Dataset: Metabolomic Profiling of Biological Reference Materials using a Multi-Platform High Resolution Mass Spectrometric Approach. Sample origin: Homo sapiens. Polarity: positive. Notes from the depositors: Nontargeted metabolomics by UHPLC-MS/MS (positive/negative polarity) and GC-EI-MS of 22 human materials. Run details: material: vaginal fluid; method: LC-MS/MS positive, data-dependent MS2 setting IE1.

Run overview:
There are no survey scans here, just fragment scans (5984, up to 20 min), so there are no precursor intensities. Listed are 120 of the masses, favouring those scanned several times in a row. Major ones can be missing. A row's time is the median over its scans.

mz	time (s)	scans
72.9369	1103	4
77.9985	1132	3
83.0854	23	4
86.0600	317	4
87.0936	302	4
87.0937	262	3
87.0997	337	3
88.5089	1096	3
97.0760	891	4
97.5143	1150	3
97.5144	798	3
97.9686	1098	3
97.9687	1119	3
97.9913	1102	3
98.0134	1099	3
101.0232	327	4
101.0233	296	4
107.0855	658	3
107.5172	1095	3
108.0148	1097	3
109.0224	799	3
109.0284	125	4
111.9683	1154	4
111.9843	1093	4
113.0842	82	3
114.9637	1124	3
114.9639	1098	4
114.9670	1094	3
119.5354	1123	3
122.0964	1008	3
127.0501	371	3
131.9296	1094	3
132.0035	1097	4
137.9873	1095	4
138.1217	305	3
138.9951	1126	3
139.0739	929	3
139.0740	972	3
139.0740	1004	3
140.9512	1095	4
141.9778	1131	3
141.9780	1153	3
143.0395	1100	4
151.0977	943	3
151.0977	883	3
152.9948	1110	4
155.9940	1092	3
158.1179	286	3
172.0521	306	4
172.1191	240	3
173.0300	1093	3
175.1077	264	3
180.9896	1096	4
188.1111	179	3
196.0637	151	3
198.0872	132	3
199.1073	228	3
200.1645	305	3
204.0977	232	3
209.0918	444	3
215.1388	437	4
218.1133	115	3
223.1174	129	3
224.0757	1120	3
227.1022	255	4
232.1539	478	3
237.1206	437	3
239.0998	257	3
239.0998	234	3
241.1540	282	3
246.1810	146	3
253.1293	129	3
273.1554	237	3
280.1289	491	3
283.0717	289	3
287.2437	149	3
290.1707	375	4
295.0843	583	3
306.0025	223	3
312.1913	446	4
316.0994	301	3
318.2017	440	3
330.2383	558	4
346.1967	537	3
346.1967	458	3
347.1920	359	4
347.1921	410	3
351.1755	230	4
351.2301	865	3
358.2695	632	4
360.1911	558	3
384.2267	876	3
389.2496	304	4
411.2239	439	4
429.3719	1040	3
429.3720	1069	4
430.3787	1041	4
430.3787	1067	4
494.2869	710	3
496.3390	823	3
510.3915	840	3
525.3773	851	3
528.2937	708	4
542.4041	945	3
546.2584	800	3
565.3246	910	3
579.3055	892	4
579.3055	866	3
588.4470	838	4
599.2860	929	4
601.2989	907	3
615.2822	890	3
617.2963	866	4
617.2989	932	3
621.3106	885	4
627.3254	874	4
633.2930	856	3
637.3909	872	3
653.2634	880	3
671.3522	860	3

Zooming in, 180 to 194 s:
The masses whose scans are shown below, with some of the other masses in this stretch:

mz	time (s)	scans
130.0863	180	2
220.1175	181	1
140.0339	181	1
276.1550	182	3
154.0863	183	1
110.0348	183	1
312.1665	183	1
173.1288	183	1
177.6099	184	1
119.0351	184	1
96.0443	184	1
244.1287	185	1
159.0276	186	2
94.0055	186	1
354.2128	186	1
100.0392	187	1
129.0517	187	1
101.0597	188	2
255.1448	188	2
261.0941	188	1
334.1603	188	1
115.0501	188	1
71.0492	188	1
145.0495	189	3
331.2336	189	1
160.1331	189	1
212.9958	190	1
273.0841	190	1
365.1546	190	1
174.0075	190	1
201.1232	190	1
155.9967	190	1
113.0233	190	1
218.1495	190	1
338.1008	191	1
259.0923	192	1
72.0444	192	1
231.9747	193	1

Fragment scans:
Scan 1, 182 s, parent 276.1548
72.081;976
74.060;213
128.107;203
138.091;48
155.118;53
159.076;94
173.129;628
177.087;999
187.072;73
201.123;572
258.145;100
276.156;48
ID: Ion C11H22N3O5+, likely [M+H]+ of C11H21N3O5; structure open. Class: Carboxylic acids and derivatives.
Fragment ions:
  72.081 C4H10N+
  74.060 C3H8NO+
  128.107 C7H14NO+
  138.091 C8H12NO+
  155.118 C8H15N2O+
  159.076 C6H11N2O3+
  173.129 C8H17N2O2+
  177.087 C6H13N2O4+
  187.072 C7H11N2O4+
  201.123 C9H17N2O3+
  258.145 C11H20N3O4+
  276.156 C11H22N3O5+ (precursor)
Structure candidates for C11H21N3O5 [M+H]+, most likely first:
  Val-Thr-Gly, CC(C)C(N)C(=O)NC(C(=O)NCC(=O)O)C(C)O 0.44
  other 0.56

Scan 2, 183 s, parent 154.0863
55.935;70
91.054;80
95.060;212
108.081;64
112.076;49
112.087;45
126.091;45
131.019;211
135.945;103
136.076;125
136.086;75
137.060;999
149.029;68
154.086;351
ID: Ion C8H12NO2+, likely [M+H]+ of C8H11NO2; structure open.
Fragment ions:
  91.054 C7H7+
  108.081 C7H10N+
  112.076 C6H10NO+
  126.091 C7H12NO+
  136.076 C8H10NO+
  137.060 C8H9O2+
  154.086 C8H12NO2+ (precursor)
Structure candidates for C8H11NO2 [M+H]+, most likely first:
  Dopamine, NCCc1ccc(O)c(O)c1 0.24
  other 0.76

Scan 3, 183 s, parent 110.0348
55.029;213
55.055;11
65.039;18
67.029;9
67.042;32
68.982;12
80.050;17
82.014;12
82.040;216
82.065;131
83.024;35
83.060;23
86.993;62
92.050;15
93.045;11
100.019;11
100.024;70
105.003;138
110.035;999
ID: Ion formula C4H4N3O+; adduct and structure open. This ion alone may not settle the call.
Fragment ions:
  55.029 C2H3N2+
  67.029 C3H3N2+
  82.040 C3H4N3+
  83.024 C3H3N2O+
  110.035 C4H4N3O+ (precursor)

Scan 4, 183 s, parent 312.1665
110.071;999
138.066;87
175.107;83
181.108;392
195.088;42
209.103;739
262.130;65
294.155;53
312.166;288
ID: Ion C13H22N5O4+, likely [M+H]+ of C13H21N5O4; structure open.
Fragment ions:
  110.071 C5H8N3+
  138.066 C6H8N3O+
  175.107 C7H15N2O3+
  181.108 C8H13N4O+
  195.088 C8H11N4O2+
  209.103 C9H13N4O2+
  262.130 C12H16N5O2+
  294.155 C13H20N5O3+
  312.166 C13H22N5O4+ (precursor)

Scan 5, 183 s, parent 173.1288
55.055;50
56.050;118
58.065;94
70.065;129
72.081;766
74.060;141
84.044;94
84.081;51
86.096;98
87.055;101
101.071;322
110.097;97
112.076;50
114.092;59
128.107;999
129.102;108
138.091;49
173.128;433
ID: Ion formula C8H17N2O2+; adduct and structure open.
Fragment ions:
  55.055 C4H7+
  56.050 C3H6N+
  58.065 C3H8N+
  70.065 C4H8N+
  72.081 C4H10N+
  74.060 C3H8NO+
  84.044 C4H6NO+
  84.081 C5H10N+
  86.096 C5H12N+
  87.055 C3H7N2O+
  101.071 C4H9N2O+
  110.097 C7H12N+
  112.076 C6H10NO+
  114.092 C6H12NO+
  128.107 C7H14NO+
  129.102 C6H13N2O+
  138.091 C8H12NO+
  173.128 C8H17N2O2+ (precursor)

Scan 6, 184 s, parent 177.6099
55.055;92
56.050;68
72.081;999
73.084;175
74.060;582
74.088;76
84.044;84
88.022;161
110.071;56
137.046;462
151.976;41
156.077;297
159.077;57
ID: Unknown.

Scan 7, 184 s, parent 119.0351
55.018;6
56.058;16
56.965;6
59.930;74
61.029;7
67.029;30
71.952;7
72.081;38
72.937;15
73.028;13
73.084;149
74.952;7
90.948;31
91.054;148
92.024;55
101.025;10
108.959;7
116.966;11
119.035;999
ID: Ion formula C5H3N4+; adduct and structure open. This ion alone may not settle the call.

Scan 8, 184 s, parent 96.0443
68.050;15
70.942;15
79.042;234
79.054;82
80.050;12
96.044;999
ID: Ion C5H6NO+, likely [M+H]+ of C5H5NO; structure open.
Fragment ions:
  68.050 C4H6N+
  79.042 C5H5N+•
  96.044 C5H6NO+ (precursor)
Structure candidates for C5H5NO [M+H]+, most likely first:
  Pyridine-N-oxide, [O-][n+]1ccccc1 0.44
  [O-]C1C=CC=[N+]=C1 0.06
  other 0.50

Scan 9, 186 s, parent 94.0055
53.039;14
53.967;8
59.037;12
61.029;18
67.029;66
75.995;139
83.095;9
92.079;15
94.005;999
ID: Ion C2H5ClNO+, likely [M+H]+ of C2H4ClNO; structure open. A better scan would help confirm this.
Fragment ions:
  75.995 C2H3ClN+
  94.005 C2H5ClNO+ (precursor)
Structure candidates for C2H4ClNO [M+H]+, most likely first:
  Chloroacetamide, NC(=O)CCl 0.39
  2-hydroxyethanimidoyl chloride, N=C(Cl)CO 0.08
  chloro ethanimidate, CC(=N)OCl 0.04
  other 0.49

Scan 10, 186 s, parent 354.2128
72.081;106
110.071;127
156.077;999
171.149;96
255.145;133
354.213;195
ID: [M+H]+ of C16H27N5O4; a weak lead is CC(C)C(N)C(=O)NC(C(=O)NC(Cc1cnc[nH]1)C(=O)O)C(C)C or something close to it.
Fragment ions:
  72.081 C4H10N+
  110.071 C5H8N3+
  156.077 C6H10N3O2+
  171.149 C9H19N2O+
  255.145 C11H19N4O3+
  354.213 C16H28N5O4+ (precursor)

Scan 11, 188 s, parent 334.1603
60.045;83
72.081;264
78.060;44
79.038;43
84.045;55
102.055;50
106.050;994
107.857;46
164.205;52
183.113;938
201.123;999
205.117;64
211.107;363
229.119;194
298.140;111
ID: Ion C13H24N3O7+, likely [M+H]+ of C13H23N3O7; structure open.
Fragment ions:
  60.045 C2H6NO+
  72.081 C4H10N+
  79.038 C2H7O3+
  84.045 C4H6NO+
  102.055 C4H8NO2+
  106.050 C3H8NO3+
  183.113 C9H15N2O2+
  201.123 C9H17N2O3+
  205.117 C8H17N2O4+
  211.107 C10H15N2O3+
  229.119 C10H17N2O4+
  298.140 C13H20N3O5+
Structure candidates for C13H23N3O7 [M+H]+, most likely first:
  Glu-Val-Ser, CC(C)C(NC(=O)C(N)CCC(=O)O)C(=O)NC(CO)C(=O)O 0.44
  other 0.56

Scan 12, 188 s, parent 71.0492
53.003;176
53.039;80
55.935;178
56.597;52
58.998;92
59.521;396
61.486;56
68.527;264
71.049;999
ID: Best ion formula, uncertain: C4H7O+.

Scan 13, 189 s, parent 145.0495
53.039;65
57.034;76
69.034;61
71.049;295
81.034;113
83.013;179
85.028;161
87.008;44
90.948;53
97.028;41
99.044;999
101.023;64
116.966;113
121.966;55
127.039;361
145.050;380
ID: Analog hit: Monomethyl glutaric acid | COC(=O)CCCC(=O)O | [M+H-H2O]+ | delta +15.9949 | +O. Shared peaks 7, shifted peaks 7. That gives C6H9O4+. The formula is firmer than the structure.
Fragment ions:
  53.039 C4H5+
  57.034 C3H5O+
  69.034 C4H5O+
  71.049 C4H7O+
  81.034 C5H5O+
  85.028 C4H5O2+
  97.028 C5H5O2+
  99.044 C5H7O2+
  101.023 C4H5O3+
  127.039 C6H7O3+
  145.050 C6H9O4+ (precursor)

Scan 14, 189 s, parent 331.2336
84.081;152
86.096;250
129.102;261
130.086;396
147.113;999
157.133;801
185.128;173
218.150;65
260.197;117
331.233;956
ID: [M+H]+ of C15H30N4O4; a weak lead is alanylisoleucyllysine, CCC(C)C(NC(=O)C(C)N)C(=O)NC(CCCCN)C(=O)O or something close to it.
Fragment ions:
  84.081 C5H10N+
  86.096 C5H12N+
  129.102 C6H13N2O+
  130.086 C6H12NO2+
  147.113 C6H15N2O2+
  157.133 C8H17N2O+
  185.128 C9H17N2O2+
  218.150 C9H20N3O3+
  260.197 C12H26N3O3+
  331.233 C15H31N4O4+ (precursor)
Structure candidates for C15H30N4O4 [M+H]+, most likely first:
  alanylisoleucyllysine, CCC(C)C(NC(=O)C(C)N)C(=O)NC(CCCCN)C(=O)O 0.08
  alanylleucyllysine, CC(C)CC(NC(=O)C(C)N)C(=O)NC(CCCCN)C(=O)O 0.06
  other 0.86

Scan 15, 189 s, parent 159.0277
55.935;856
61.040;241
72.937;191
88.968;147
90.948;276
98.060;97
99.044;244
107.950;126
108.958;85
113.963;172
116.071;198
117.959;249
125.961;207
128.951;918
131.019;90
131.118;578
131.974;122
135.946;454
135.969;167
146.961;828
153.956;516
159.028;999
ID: Likely inorganic or metal-containing ion.

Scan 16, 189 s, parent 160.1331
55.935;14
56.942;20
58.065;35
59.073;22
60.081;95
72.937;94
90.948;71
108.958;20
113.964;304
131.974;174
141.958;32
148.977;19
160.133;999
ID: Best ion formula, uncertain: C8H18NO2+.

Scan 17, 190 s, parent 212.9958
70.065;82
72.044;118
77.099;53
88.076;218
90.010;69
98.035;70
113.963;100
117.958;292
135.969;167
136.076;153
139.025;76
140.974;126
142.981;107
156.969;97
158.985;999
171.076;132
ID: Likely inorganic or metal-containing ion.

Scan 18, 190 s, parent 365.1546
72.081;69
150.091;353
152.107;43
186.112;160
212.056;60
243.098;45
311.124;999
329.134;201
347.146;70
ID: Ion C14H25N2O9+, likely [M+H]+ of C14H24N2O9; structure open. Class: Carboxylic acids and derivatives.
Fragment ions:
  72.081 C4H10N+
  150.091 C9H12NO+
  152.107 C9H14NO+
  186.112 C9H16NO3+
  243.098 C10H15N2O5+
  311.124 C14H19N2O6+
  329.134 C14H21N2O7+
  347.146 C14H23N2O8+

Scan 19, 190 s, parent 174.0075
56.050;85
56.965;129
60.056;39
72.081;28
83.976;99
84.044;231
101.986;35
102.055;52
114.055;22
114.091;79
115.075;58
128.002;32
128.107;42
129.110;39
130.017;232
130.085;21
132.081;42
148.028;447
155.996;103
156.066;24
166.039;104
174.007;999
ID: Reads as calcium adduct ion (CaC4H8NO4+).

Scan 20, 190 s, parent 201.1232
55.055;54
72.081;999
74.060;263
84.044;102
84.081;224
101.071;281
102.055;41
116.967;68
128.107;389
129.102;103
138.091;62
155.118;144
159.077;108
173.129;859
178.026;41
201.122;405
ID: Ion formula C9H17N2O3+; adduct and structure open.
Fragment ions:
  55.055 C4H7+
  72.081 C4H10N+
  74.060 C3H8NO+
  84.044 C4H6NO+
  84.081 C5H10N+
  101.071 C4H9N2O+
  102.055 C4H8NO2+
  128.107 C7H14NO+
  129.102 C6H13N2O+
  138.091 C8H12NO+
  155.118 C8H15N2O+
  159.077 C6H11N2O3+
  173.129 C8H17N2O2+
  201.122 C9H17N2O3+ (precursor)

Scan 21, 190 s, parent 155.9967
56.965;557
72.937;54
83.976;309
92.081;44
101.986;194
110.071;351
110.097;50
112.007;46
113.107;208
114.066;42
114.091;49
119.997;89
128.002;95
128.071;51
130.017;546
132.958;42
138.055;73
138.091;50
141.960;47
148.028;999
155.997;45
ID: Unassigned.

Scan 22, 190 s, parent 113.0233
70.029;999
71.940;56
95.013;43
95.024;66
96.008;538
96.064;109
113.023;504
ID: Ion formula C5H5O3+; adduct and structure open. A better scan would help confirm this.

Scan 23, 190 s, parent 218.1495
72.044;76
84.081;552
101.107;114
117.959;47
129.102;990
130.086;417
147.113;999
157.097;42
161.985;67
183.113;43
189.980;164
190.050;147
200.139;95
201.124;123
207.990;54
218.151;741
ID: Ion formula C9H20N3O3+; adduct and structure open. Class: Carboxylic acids and derivatives.
Fragment ions:
  72.044 C3H6NO+
  84.081 C5H10N+
  101.107 C5H13N2+
  129.102 C6H13N2O+
  130.086 C6H12NO2+
  147.113 C6H15N2O2+
  157.097 C7H13N2O2+
  183.113 C9H15N2O2+
  200.139 C9H18N3O2+
  201.124 C9H17N2O3+
  218.151 C9H20N3O3+ (precursor)

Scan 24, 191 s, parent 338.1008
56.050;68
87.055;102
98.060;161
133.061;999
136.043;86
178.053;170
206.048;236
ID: Fragments with one fitting formula: 98.060 C5H8NO+, 87.055 C3H7N2O+, 56.050 C3H6N+. Candidate ion formulas, none certain: C11H20N3O7S+ 0.25; C14H17ClN5O3+ 0.11.

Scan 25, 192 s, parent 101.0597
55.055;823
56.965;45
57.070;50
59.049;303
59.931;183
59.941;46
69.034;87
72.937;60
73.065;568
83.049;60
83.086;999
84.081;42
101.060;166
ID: Ion C5H9O2+, likely [M+H]+ of C5H8O2; structure open.
Fragment ions:
  55.055 C4H7+
  57.070 C4H9+
  59.049 C3H7O+
  69.034 C4H5O+
  73.065 C4H9O+
  83.049 C5H7O+
  101.060 C5H9O2+ (precursor)
Structure candidates for C5H8O2 [M+H]+, most likely first:
  Methyl methacrylate, C=C(C)C(=O)OC 0.26
  Tiglic acid, CC=C(C)C(=O)O 0.05
  other 0.69

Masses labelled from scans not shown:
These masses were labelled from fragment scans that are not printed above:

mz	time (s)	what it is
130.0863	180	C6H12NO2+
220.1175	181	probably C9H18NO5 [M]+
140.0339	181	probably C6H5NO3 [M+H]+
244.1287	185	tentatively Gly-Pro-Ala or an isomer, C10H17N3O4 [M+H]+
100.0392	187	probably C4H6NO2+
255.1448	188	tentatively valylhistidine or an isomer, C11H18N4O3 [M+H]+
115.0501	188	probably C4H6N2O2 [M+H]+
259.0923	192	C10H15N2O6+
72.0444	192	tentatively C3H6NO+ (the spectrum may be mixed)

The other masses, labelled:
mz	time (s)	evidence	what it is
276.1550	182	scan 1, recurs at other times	probably C11H21N3O5 [M+H]+ (perhaps background, or a peak's tail)
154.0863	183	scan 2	probably C8H11NO2 [M+H]+
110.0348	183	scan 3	probably C4H4N3O+
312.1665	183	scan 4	probably C13H21N5O4 [M+H]+
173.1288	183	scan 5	C8H17N2O2+
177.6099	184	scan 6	not assigned
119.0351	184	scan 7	probably C5H3N4+
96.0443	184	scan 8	probably C5H5NO [M+H]+
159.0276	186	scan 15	probably an inorganic or metal-containing ion
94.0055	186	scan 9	probably C2H4ClNO [M+H]+
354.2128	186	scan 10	tentatively CC(C)C(N)C(=O)NC(C(=O)NC(Cc1cnc[nH]1)C(=O)O)C(C)C or an isomer, C16H27N5O4 [M+H]+
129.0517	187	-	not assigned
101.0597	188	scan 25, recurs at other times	probably C5H8O2 [M+H]+ (perhaps background, or a peak's tail)
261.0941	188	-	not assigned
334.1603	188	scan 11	probably C13H23N3O7 [M+H]+
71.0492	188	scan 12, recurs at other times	tentatively C4H7O+ (perhaps background, or a peak's tail)
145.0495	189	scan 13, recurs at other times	C6H9O4+ (perhaps background, or a peak's tail)
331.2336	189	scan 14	tentatively alanylisoleucyllysine or an isomer, C15H30N4O4 [M+H]+
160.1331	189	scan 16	tentatively C8H18NO2+
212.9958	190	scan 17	probably an inorganic or metal-containing ion
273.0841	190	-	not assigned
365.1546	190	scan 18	probably C14H24N2O9 [M+H]+
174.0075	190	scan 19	probably a calcium adduct ion
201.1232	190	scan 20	C9H17N2O3+
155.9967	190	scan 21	not assigned
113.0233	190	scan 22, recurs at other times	probably C5H5O3+ (perhaps background, or a peak's tail)
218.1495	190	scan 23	C9H20N3O3+
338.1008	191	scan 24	not assigned
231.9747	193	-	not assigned